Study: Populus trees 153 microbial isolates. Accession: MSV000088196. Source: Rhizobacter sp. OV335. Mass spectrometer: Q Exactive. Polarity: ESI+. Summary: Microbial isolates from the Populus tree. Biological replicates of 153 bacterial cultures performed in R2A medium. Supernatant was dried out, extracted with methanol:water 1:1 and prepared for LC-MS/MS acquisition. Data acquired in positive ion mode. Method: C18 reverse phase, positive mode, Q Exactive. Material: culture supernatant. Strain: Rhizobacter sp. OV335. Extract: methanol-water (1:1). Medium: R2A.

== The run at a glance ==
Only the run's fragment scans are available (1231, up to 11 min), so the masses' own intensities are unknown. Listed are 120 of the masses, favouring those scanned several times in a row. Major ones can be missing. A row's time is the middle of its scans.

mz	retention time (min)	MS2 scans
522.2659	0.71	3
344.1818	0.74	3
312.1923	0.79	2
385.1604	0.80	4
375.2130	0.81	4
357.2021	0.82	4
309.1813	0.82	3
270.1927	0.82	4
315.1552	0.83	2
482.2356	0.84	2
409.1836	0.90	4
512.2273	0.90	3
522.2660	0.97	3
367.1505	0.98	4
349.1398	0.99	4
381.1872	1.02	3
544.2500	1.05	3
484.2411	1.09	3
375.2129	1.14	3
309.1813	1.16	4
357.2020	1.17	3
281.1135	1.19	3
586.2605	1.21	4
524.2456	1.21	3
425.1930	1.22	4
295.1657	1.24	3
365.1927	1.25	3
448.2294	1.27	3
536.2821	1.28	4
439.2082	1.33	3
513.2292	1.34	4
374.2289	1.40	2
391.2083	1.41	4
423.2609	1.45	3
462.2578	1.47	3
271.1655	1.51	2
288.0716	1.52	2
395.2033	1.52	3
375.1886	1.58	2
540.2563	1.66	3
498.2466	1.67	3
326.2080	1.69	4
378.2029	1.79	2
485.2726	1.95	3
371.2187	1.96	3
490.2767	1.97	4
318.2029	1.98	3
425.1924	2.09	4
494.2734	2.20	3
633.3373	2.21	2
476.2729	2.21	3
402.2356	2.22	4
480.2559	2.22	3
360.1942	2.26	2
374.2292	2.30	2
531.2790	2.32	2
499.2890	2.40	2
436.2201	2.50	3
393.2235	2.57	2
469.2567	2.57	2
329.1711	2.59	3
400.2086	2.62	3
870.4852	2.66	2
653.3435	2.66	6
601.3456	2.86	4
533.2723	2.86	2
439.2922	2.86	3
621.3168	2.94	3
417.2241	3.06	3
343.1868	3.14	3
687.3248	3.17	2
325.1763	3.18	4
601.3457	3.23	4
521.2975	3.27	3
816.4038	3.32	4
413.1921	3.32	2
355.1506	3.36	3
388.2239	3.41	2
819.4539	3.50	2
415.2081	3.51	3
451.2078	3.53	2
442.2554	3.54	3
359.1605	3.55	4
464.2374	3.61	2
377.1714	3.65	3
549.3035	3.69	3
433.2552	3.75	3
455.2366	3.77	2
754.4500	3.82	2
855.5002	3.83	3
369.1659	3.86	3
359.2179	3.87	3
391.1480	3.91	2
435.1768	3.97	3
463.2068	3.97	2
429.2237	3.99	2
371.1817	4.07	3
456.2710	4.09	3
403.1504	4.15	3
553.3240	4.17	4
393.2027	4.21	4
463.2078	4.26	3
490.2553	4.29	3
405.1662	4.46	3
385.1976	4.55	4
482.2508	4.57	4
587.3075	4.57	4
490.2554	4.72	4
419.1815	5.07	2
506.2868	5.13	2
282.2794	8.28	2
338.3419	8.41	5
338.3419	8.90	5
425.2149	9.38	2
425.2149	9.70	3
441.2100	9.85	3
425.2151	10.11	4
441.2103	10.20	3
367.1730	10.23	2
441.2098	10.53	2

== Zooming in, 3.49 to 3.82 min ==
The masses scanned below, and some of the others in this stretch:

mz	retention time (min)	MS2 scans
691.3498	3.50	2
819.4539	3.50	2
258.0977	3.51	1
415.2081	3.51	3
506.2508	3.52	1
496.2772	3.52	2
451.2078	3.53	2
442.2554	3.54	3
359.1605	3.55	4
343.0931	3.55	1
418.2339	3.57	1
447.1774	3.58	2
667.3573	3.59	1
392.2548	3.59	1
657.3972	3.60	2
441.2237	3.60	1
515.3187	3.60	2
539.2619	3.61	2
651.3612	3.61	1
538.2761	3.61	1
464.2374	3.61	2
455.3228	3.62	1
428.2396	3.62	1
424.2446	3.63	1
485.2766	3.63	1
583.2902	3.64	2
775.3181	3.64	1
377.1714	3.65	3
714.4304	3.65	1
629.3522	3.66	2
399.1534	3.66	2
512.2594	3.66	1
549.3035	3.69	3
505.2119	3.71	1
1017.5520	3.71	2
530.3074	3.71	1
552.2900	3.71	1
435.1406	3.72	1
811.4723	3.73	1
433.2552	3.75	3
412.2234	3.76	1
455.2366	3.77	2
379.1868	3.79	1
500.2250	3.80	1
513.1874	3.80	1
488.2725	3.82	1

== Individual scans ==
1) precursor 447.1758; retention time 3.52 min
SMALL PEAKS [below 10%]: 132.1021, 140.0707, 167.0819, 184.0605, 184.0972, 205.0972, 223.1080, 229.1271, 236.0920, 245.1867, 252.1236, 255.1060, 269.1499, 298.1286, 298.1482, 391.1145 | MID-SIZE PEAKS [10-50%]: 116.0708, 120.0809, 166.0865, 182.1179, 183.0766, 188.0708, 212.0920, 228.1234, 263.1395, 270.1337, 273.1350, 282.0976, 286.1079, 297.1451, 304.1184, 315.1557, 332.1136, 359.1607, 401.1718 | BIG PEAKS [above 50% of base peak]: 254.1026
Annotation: Ion C22H27N2O8+, likely [M+H]+ of C22H26N2O8; structure open.
Fragment ions:
401.1718 C21H25N2O6+ loss of CH2O2
391.1145 C18H19N2O8+ loss of C4H8
359.1607 C19H23N2O5+ loss of C3H4O3
332.1136 C17H18NO6+
315.1557 C14H23N2O6+
304.1184 C16H18NO5+
298.1286 C14H20NO6+
297.1451 C14H21N2O5+
286.1079 C16H16NO4+
282.0976 C13H16NO6+
270.1337 C13H20NO5+
269.1499 C13H21N2O4+
263.1395 C14H19N2O3+
254.1026 C12H16NO5+
252.1236 C13H18NO4+
236.0920 C12H14NO4+
228.1234 C11H18NO4+
223.1080 C11H15N2O3+
212.0920 C10H14NO4+
205.0972 C11H13N2O2+
188.0708 C11H10NO2+
184.0972 C9H14NO3+
184.0605 C8H10NO4+
183.0766 C8H11N2O3+
182.1179 C10H16NO2+
167.0819 C8H11N2O2+
166.0865 C9H12NO2+
140.0707 C7H10NO2+
132.1021 C6H14NO2+
116.0708 C5H10NO2+

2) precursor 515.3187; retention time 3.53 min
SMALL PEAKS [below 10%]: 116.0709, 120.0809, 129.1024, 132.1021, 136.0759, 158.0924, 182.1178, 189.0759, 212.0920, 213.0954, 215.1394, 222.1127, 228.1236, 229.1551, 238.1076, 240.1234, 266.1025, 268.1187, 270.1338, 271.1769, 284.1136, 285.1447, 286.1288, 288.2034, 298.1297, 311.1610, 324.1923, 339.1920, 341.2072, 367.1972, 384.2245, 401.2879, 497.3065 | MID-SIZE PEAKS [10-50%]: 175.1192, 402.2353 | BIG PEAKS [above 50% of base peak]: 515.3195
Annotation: Ion C23H43N6O7+, likely [M+H]+ of C23H42N6O7; structure open. Class: Polypeptides.
Fragment ions:
515.3195 precursor
402.2353 C17H32N5O6+
401.2879 C18H37N6O4+
384.2245 C17H30N5O5+
367.1972 C17H27N4O5+
341.2072 C17H29N2O5+
339.1920 C17H27N2O5+
324.1923 C16H26N3O4+
311.1610 C15H23N2O5+
298.1297 C14H20NO6+
288.2034 C12H26N5O3+
286.1288 C13H20NO6+
285.1447 C13H21N2O5+
284.1136 C13H18NO6+
271.1769 C12H23N4O3+
270.1338 C13H20NO5+
266.1025 C13H16NO5+
240.1234 C12H18NO4+
238.1076 C12H16NO4+
229.1551 C11H21N2O3+
228.1236 C11H18NO4+
222.1127 C12H16NO3+
215.1394 C10H19N2O3+
212.0920 C10H14NO4+
189.0759 C8H13O5+
182.1178 C10H16NO2+
175.1192 C6H15N4O2+
158.0924 C6H12N3O2+
132.1021 C6H14NO2+
116.0709 C5H10NO2+

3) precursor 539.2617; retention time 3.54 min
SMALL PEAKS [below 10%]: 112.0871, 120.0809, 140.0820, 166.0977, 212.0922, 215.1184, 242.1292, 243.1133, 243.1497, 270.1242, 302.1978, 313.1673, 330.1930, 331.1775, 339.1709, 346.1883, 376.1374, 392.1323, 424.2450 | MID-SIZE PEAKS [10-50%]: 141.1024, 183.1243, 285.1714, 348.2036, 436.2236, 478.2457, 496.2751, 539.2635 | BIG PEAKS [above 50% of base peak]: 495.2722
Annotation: Ion C27H35N6O6+, likely [M+H]+ of C27H34N6O6; structure open. Class: Carboxylic acids and derivatives.
Fragment ions:
539.2635 precursor
495.2722 C26H35N6O4+ loss of CO2
478.2457 C26H32N5O4+ loss of CH3NO2
436.2236 C25H30N3O4+
348.2036 C17H26N5O3+
346.1883 C17H24N5O3+
339.1709 C20H23N2O3+
330.1930 C17H24N5O2+
285.1714 C16H21N4O+
270.1242 C15H16N3O2+
243.1497 C15H19N2O+
243.1133 C14H15N2O2+
242.1292 C14H16N3O+
215.1184 C13H15N2O+
212.0922 C10H14NO4+
183.1243 C8H15N4O+
141.1024 C7H13N2O+

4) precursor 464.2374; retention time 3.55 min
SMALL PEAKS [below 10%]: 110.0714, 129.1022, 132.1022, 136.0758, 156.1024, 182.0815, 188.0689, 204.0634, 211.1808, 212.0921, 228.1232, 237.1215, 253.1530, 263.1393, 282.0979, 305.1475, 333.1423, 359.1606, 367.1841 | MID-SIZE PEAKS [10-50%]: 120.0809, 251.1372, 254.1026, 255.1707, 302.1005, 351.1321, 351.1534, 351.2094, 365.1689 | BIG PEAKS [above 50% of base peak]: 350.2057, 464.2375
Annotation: Ion C21H35N3NaO7+, likely [M+Na]+ of C21H35N3O7; structure open. A better scan would help confirm this.
Fragment ions:
464.2375 precursor
367.1841 C16H28N2NaO6+ loss of C5H7NO
365.1689 C16H26N2NaO6+ loss of C5H9NO
351.1534 C15H24N2NaO6+
350.2057 C16H29N3NaO4+
305.1475 C14H22N2NaO4+
302.1005 C14H17NNaO5+
282.0979 C13H16NO6+
255.1707 C13H23N2O3+
254.1026 C12H16NO5+
251.1372 C11H20N2NaO3+
237.1215 C10H18N2NaO3+
228.1232 C11H18NO4+
212.0921 C10H14NO4+
211.1808 C12H23N2O+
188.0689 C9H11NNaO2+
156.1024 C8H14NO2+
132.1022 C6H14NO2+

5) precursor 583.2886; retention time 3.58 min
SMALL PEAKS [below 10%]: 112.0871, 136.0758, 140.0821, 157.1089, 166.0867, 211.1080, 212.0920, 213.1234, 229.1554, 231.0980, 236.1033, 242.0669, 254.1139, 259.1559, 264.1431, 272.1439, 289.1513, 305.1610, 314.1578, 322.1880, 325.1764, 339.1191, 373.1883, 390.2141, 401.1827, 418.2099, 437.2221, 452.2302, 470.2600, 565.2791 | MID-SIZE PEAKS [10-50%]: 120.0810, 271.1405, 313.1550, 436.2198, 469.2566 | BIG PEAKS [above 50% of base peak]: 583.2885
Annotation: Ion C29H39N6O7+, likely [M+H]+ of C29H38N6O7; structure open.
Fragment ions:
583.2885 precursor
565.2791 C29H37N6O6+ loss of H2O
469.2566 C24H33N6O4+
452.2302 C24H30N5O4+
436.2198 C20H30N5O6+
418.2099 C20H28N5O5+
401.1827 C20H25N4O5+
390.2141 C19H28N5O4+
373.1883 C19H25N4O4+
322.1880 C15H24N5O3+
313.1550 C18H21N2O3+
289.1513 C11H21N4O5+
271.1405 C11H19N4O4+
259.1559 C14H19N4O+
254.1139 C11H16N3O4+
236.1033 C11H14N3O3+
231.0980 C9H15N2O5+
229.1554 C11H21N2O3+
213.1234 C10H17N2O3+
212.0920 C10H14NO4+
211.1080 C10H15N2O3+
166.0867 C9H12NO2+
157.1089 C6H13N4O+
140.0821 C6H10N3O+
112.0871 C5H10N3+

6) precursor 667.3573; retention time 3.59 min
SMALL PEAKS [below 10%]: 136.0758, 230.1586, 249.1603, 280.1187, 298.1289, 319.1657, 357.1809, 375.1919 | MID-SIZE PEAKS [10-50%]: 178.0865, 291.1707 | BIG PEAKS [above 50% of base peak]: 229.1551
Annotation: Best ion formula, uncertain: C32H51N4O11+.
Fragment ions:
375.1919 C20H27N2O5+
319.1657 C17H23N2O4+
298.1289 C14H20NO6+
291.1707 C16H23N2O3+
249.1603 C14H21N2O2+
229.1551 C11H21N2O3+
178.0865 C10H12NO2+

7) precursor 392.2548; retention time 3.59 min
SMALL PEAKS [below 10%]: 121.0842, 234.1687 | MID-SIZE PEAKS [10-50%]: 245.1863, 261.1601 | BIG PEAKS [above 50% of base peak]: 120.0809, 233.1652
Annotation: [M+H]+ of C21H33N3O4; a weak lead is Phe-Leu-Leu, CC(C)CC(NC(=O)C(CC(C)C)NC(=O)C(N)Cc1ccccc1)C(=O)O or something close to it. Class: Polypeptides.
Ranked candidates for C21H33N3O4 [M+H]+:
Phe-Leu-Leu, CC(C)CC(NC(=O)C(CC(C)C)NC(=O)C(N)Cc1ccccc1)C(=O)O (0.34)
Phe-Leu-Ile, CCC(C)C(NC(=O)C(CC(C)C)NC(=O)C(N)Cc1ccccc1)C(=O)O (0.14)
Phe-Ile-Leu, CCC(C)C(NC(=O)C(N)Cc1ccccc1)C(=O)NC(CC(C)C)C(=O)O (0.08)
Phe-Ile-Ile, CCC(C)C(NC(=O)C(NC(=O)C(N)Cc1ccccc1)C(C)CC)C(=O)O (0.05)
other (0.39)
Fragment ions:
261.1601 C15H21N2O2+
245.1863 C12H25N2O3+
233.1652 C14H21N2O+

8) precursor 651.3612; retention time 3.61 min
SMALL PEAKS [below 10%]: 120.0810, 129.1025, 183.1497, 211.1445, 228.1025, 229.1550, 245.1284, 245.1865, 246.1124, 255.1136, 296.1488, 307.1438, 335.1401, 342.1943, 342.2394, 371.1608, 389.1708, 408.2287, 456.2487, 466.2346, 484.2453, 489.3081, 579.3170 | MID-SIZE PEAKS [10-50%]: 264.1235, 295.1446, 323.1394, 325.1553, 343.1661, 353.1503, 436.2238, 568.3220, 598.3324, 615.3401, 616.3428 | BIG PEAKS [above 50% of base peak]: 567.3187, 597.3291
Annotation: Precursor loses 2 H2O to 615.3401, 3 H2O to 597.3291.

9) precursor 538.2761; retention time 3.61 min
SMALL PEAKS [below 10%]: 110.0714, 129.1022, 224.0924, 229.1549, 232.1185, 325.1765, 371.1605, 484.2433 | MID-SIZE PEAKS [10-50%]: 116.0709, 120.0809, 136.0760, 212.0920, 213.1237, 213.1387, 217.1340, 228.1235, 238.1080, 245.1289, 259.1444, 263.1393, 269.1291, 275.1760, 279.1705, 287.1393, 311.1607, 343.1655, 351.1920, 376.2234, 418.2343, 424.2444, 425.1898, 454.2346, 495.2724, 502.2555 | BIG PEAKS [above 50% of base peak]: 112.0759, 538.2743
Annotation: Ion C26H40N3O9+, likely [M+H]+ of C26H39N3O9; structure open. Class: Carboxylic acids and derivatives. A better scan would help confirm this.
Fragment ions:
538.2743 precursor
502.2555 C26H36N3O7+ loss of 2 H2O
495.2724 C25H39N2O8+ loss of HNCO
484.2433 C26H34N3O6+ loss of 3 H2O
454.2346 C25H32N3O5+
424.2444 C21H34N3O6+
418.2343 C22H32N3O5+
376.2234 C20H30N3O4+
351.1920 C18H27N2O5+
343.1655 C19H23N2O4+
325.1765 C16H25N2O5+
311.1607 C15H23N2O5+
287.1393 C16H19N2O3+
279.1705 C15H23N2O3+
275.1760 C16H23N2O2+
269.1291 C16H17N2O2+
263.1393 C14H19N2O3+
259.1444 C15H19N2O2+
245.1289 C14H17N2O2+
238.1080 C12H16NO4+
232.1185 C10H18NO5+
229.1549 C11H21N2O3+
228.1235 C11H18NO4+
224.0924 C11H14NO4+
217.1340 C13H17N2O+
213.1387 C14H17N2+
213.1237 C10H17N2O3+
212.0920 C10H14NO4+
116.0709 C5H10NO2+
112.0759 C6H10NO+
110.0714 C5H8N3+

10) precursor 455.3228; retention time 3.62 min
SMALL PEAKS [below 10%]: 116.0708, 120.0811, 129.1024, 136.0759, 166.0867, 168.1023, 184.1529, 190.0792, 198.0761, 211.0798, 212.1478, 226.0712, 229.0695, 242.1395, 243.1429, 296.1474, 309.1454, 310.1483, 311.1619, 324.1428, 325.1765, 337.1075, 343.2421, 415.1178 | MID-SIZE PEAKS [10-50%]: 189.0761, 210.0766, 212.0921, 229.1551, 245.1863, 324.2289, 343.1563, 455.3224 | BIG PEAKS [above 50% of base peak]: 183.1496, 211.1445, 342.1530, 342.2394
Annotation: Ion C23H43N4O5+, likely [M+H]+ of C23H42N4O5; structure open.
Fragment ions:
455.3224 precursor
342.2394 C17H32N3O4+
325.1765 C16H25N2O5+
324.2289 C17H30N3O3+
245.1863 C12H25N2O3+
242.1395 C12H20NO4+
229.1551 C11H21N2O3+
226.0712 C10H12NO5+
212.0921 C10H14NO4+
211.1445 C11H19N2O2+
210.0766 C10H12NO4+
198.0761 C9H12NO4+
189.0761 C8H13O5+
183.1496 C10H19N2O+
168.1023 C9H14NO2+
166.0867 C9H12NO2+
116.0708 C5H10NO2+

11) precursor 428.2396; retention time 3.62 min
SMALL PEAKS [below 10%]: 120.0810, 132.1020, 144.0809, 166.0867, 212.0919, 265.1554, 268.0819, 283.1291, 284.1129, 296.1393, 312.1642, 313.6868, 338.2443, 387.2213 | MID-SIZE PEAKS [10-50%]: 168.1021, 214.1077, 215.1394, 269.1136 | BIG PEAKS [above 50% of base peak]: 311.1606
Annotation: Ion C20H34N3O7+, likely [M+H]+ of C20H33N3O7; structure open.
Fragment ions:
338.2443 C18H32N3O3+ loss of C2H2O4
311.1606 C15H23N2O5+
269.1136 C12H17N2O5+
268.0819 C12H14NO6+
215.1394 C10H19N2O3+
214.1077 C10H16NO4+
212.0919 C10H14NO4+
168.1021 C9H14NO2+
166.0867 C9H12NO2+
144.0809 C10H10N+

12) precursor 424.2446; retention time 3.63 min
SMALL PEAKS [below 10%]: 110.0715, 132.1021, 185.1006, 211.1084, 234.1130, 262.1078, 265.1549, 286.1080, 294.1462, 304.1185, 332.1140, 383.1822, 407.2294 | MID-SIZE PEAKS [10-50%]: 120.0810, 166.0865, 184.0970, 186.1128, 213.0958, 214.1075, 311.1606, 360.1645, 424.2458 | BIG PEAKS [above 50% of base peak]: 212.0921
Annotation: Best ion formula, uncertain: C21H34N3O6+.
Fragment ions:
424.2458 precursor
311.1606 C15H23N2O5+
265.1549 C14H21N2O3+
262.1078 C14H16NO4+
214.1075 C10H16NO4+
212.0921 C10H14NO4+
211.1084 C10H15N2O3+
186.1128 C9H16NO3+
184.0970 C9H14NO3+
166.0865 C9H12NO2+
132.1021 C6H14NO2+
110.0715 C5H8N3+

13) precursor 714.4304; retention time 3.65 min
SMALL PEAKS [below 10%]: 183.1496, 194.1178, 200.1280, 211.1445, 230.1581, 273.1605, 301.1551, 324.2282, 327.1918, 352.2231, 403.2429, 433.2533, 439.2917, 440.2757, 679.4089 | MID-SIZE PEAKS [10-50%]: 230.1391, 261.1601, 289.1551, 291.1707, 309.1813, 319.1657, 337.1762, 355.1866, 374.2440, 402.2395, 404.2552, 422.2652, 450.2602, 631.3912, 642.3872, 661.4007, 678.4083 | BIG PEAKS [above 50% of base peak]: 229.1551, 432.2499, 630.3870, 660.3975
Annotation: Precursor loses 2 H2O to 678.4083, 3 H2O to 660.3975. Candidate ion formulas, none certain: C37H61N3NaO9+, score 0.73. Top candidate: [M+Na]+ of C37H61N3O9. Assuming C37H61N3NaO9+: assigned ions: 440.2757 C22H38N3O6+, 422.2652 C22H36N3O5+, 374.2440 C21H32N3O3+, 355.1866 C17H27N2O6+, 352.2231 C18H30N3O4+, 337.1762 C17H25N2O5+, 327.1918 C16H27N2O5+, 324.2282 C17H30N3O3+, 319.1657 C17H23N2O4+, 309.1813 C16H25N2O4+, 301.1551 C17H21N2O3+, 291.1707 C16H23N2O3+, 289.1551 C16H21N2O3+, 273.1605 C16H21N2O2+, 261.1601 C15H21N2O2+, 230.1391 C11H20NO4+, 229.1551 C11H21N2O3+, 211.1445 C11H19N2O2+, 200.1280 C10H18NO3+, 194.1178 C11H16NO2+, 183.1496 C10H19N2O+.

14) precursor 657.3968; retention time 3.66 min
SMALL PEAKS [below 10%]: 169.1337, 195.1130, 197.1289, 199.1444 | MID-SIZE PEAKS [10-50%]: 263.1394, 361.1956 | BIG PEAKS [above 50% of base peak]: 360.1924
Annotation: Likely CC(C)C(N)C(=O)NC(C(=O)NC(C(=O)N1CCCC1C(=O)N1CCCC1C(=O)NC(Cc1ccccc1)C(=O)O)C(C)C)C(C)C or a close isomer (C34H52N6O7, [M+H]+). Class: Polypeptides.
Fragment ions:
360.1924 C19H26N3O4+
263.1394 C14H19N2O3+
199.1444 C10H19N2O2+
197.1289 C10H17N2O2+

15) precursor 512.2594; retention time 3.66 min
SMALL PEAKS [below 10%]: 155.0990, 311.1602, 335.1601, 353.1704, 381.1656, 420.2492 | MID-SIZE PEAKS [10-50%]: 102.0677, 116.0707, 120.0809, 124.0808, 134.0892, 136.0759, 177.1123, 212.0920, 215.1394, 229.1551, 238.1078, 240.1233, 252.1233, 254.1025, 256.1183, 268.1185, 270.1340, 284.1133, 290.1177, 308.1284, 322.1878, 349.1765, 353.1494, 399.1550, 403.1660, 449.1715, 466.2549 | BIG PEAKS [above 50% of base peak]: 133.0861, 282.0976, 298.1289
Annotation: Precursor loses CH2O2 to 466.2549. Fragments with one fitting formula: 133.0861 C6H13O3+, 116.0707 C5H10NO2+. Possible markers: 133.0861 (polyethylene glycol unit). Candidate ion formulas, none certain: C24H38N3O9+, score 0.31.

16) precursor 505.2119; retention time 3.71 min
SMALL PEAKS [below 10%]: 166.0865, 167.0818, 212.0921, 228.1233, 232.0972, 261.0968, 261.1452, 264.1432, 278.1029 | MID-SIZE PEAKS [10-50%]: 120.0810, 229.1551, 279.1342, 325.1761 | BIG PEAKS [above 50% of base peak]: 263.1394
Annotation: Ion C24H33N4O6S+, likely [M+H]+ of C24H32N4O6S; structure open.
Ranked candidates for C24H32N4O6S [M+H]+:
CSCCC(NC(=O)C1CCC(=O)N1)C(=O)N1CCCC1C(=O)NC(Cc1ccccc1)C(=O)O (in silico) (0.10)
other (0.90)
Fragment ions:
325.1761 C16H25N2O5+
279.1342 C14H19N2O4+
278.1029 C14H16NO5+
263.1394 C14H19N2O3+
261.1452 C11H21N2O5+
229.1551 C11H21N2O3+
228.1233 C11H18NO4+
212.0921 C10H14NO4+
167.0818 C8H11N2O2+
166.0865 C9H12NO2+

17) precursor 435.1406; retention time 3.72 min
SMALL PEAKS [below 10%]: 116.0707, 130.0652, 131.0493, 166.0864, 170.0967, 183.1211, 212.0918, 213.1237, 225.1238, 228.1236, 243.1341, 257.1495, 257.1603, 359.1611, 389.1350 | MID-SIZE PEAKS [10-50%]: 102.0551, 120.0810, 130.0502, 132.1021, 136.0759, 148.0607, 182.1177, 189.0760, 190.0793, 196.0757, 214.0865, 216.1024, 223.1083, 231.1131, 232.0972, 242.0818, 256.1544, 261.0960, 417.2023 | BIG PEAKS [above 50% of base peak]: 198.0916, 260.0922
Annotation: Best ion formula, uncertain: C20H23N2O9+.
Fragment ions:
389.1350 C19H21N2O7+ loss of CH2O2
260.0922 C14H14NO4+
242.0818 C14H12NO3+
232.0972 C13H14NO3+
231.1131 C13H15N2O2+
228.1236 C11H18NO4+
225.1238 C11H17N2O3+
223.1083 C11H15N2O3+
216.1024 C13H14NO2+
214.0865 C13H12NO2+
213.1237 C10H17N2O3+
212.0918 C10H14NO4+
198.0916 C13H12NO+
196.0757 C13H10NO+
189.0760 C8H13O5+
182.1177 C10H16NO2+
170.0967 C12H12N+
166.0864 C9H12NO2+
148.0607 C5H10NO4+
132.1021 C6H14NO2+
131.0493 C9H7O+
130.0652 C9H8N+
130.0502 C5H8NO3+
116.0707 C5H10NO2+
102.0551 C4H8NO2+

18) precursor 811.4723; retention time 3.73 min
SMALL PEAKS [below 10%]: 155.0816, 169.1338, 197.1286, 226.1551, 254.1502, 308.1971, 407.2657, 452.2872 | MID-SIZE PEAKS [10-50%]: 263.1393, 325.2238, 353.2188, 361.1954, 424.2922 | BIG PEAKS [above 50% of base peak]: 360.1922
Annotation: Best ion formula, uncertain: C41H63N8O9+.
Fragment ions:
325.2238 C16H29N4O3+
308.1971 C16H26N3O3+
263.1393 C14H19N2O3+
254.1502 C12H20N3O3+
197.1286 C10H17N2O2+
169.1338 C9H17N2O+

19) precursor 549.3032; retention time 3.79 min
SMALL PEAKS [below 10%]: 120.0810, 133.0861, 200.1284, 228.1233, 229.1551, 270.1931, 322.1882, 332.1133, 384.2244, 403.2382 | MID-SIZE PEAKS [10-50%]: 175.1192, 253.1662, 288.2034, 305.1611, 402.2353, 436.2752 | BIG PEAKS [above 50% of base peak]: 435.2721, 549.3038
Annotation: Ion C26H41N6O7+, likely [M+H]+ of C26H40N6O7; structure open.
Fragment ions:
549.3038 precursor
435.2721 C21H35N6O4+
402.2353 C17H32N5O6+
384.2244 C17H30N5O5+
332.1133 C17H18NO6+
305.1611 C15H21N4O3+
288.2034 C12H26N5O3+
270.1931 C12H24N5O2+
253.1662 C12H21N4O2+
229.1551 C11H21N2O3+
228.1233 C11H18NO4+
200.1284 C10H18NO3+
175.1192 C6H15N4O2+

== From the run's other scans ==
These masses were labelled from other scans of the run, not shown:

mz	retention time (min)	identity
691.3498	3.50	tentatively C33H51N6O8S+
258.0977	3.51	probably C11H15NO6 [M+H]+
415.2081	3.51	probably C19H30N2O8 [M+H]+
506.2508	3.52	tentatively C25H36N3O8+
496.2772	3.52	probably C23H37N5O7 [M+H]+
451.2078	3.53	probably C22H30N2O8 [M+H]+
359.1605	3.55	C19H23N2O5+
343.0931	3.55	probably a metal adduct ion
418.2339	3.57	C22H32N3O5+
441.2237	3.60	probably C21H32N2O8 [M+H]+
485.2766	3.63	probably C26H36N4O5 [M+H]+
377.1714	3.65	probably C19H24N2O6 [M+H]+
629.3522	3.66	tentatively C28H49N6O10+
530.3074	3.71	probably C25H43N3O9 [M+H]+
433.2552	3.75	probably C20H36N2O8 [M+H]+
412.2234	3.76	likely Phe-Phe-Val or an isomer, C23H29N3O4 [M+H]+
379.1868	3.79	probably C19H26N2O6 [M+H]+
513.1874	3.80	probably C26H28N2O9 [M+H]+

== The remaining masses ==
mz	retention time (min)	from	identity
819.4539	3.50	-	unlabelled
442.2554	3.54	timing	probably [M+H]+ of the molecule that gives 464.2374 (C21H35N3O7)
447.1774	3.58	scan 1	probably C22H26N2O8 [M+H]+
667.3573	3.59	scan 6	tentatively C32H51N4O11+
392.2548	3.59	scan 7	tentatively Phe-Leu-Leu or an isomer, C21H33N3O4 [M+H]+
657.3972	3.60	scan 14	likely CC(C)C(N)C(=O)NC(C(=O)NC(C(=O)N1CCCC1C(=O)N1CCCC1C(=O)NC(Cc1ccccc1)C(=O)O)C(C)C)C(C)C or an isomer, C34H52N6O7 [M+H]+
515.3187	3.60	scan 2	probably C23H42N6O7 [M+H]+
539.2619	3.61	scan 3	probably C27H34N6O6 [M+H]+
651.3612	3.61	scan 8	unlabelled
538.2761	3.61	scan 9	probably C26H39N3O9 [M+H]+
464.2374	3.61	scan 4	probably C21H35N3O7 [M+Na]+
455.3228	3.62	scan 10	probably C23H42N4O5 [M+H]+
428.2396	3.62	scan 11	probably C20H33N3O7 [M+H]+
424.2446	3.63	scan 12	tentatively C21H34N3O6+
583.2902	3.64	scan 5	probably C29H38N6O7 [M+H]+
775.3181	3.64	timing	probably [2M+Na]+ of the molecule that gives 377.1714 (C19H24N2O6)
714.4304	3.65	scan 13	unlabelled
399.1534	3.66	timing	probably [M+Na]+ of the molecule that gives 377.1714 (C19H24N2O6)
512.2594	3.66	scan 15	unlabelled
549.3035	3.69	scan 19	probably C26H40N6O7 [M+H]+
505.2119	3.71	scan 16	probably C24H32N4O6S [M+H]+
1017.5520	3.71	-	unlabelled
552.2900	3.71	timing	probably [M+Na]+ of the molecule that gives 530.3074 (C25H43N3O9)
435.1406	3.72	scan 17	tentatively C20H23N2O9+
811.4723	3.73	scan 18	tentatively C41H63N8O9+
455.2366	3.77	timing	probably [M+Na]+ of the molecule that gives 433.2552 (C20H36N2O8)
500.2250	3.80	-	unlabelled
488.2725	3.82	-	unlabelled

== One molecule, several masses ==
- At 3.61 min, 2 masses probably come from one molecule, C21H35N3O7: 464.2374 [M+Na]+ and 442.2554 [M+H]+.
- At 3.65 min, 3 masses probably come from one molecule, C19H24N2O6: 377.1714 [M+H]+, 399.1534 [M+Na]+ and 775.3181 [2M+Na]+.
- At 3.71 min, 2 masses probably come from one molecule, C25H43N3O9: 530.3074 [M+H]+ and 552.2900 [M+Na]+.
- At 3.75 min, 2 masses probably come from one molecule, C20H36N2O8: 433.2552 [M+H]+ and 455.2366 [M+Na]+.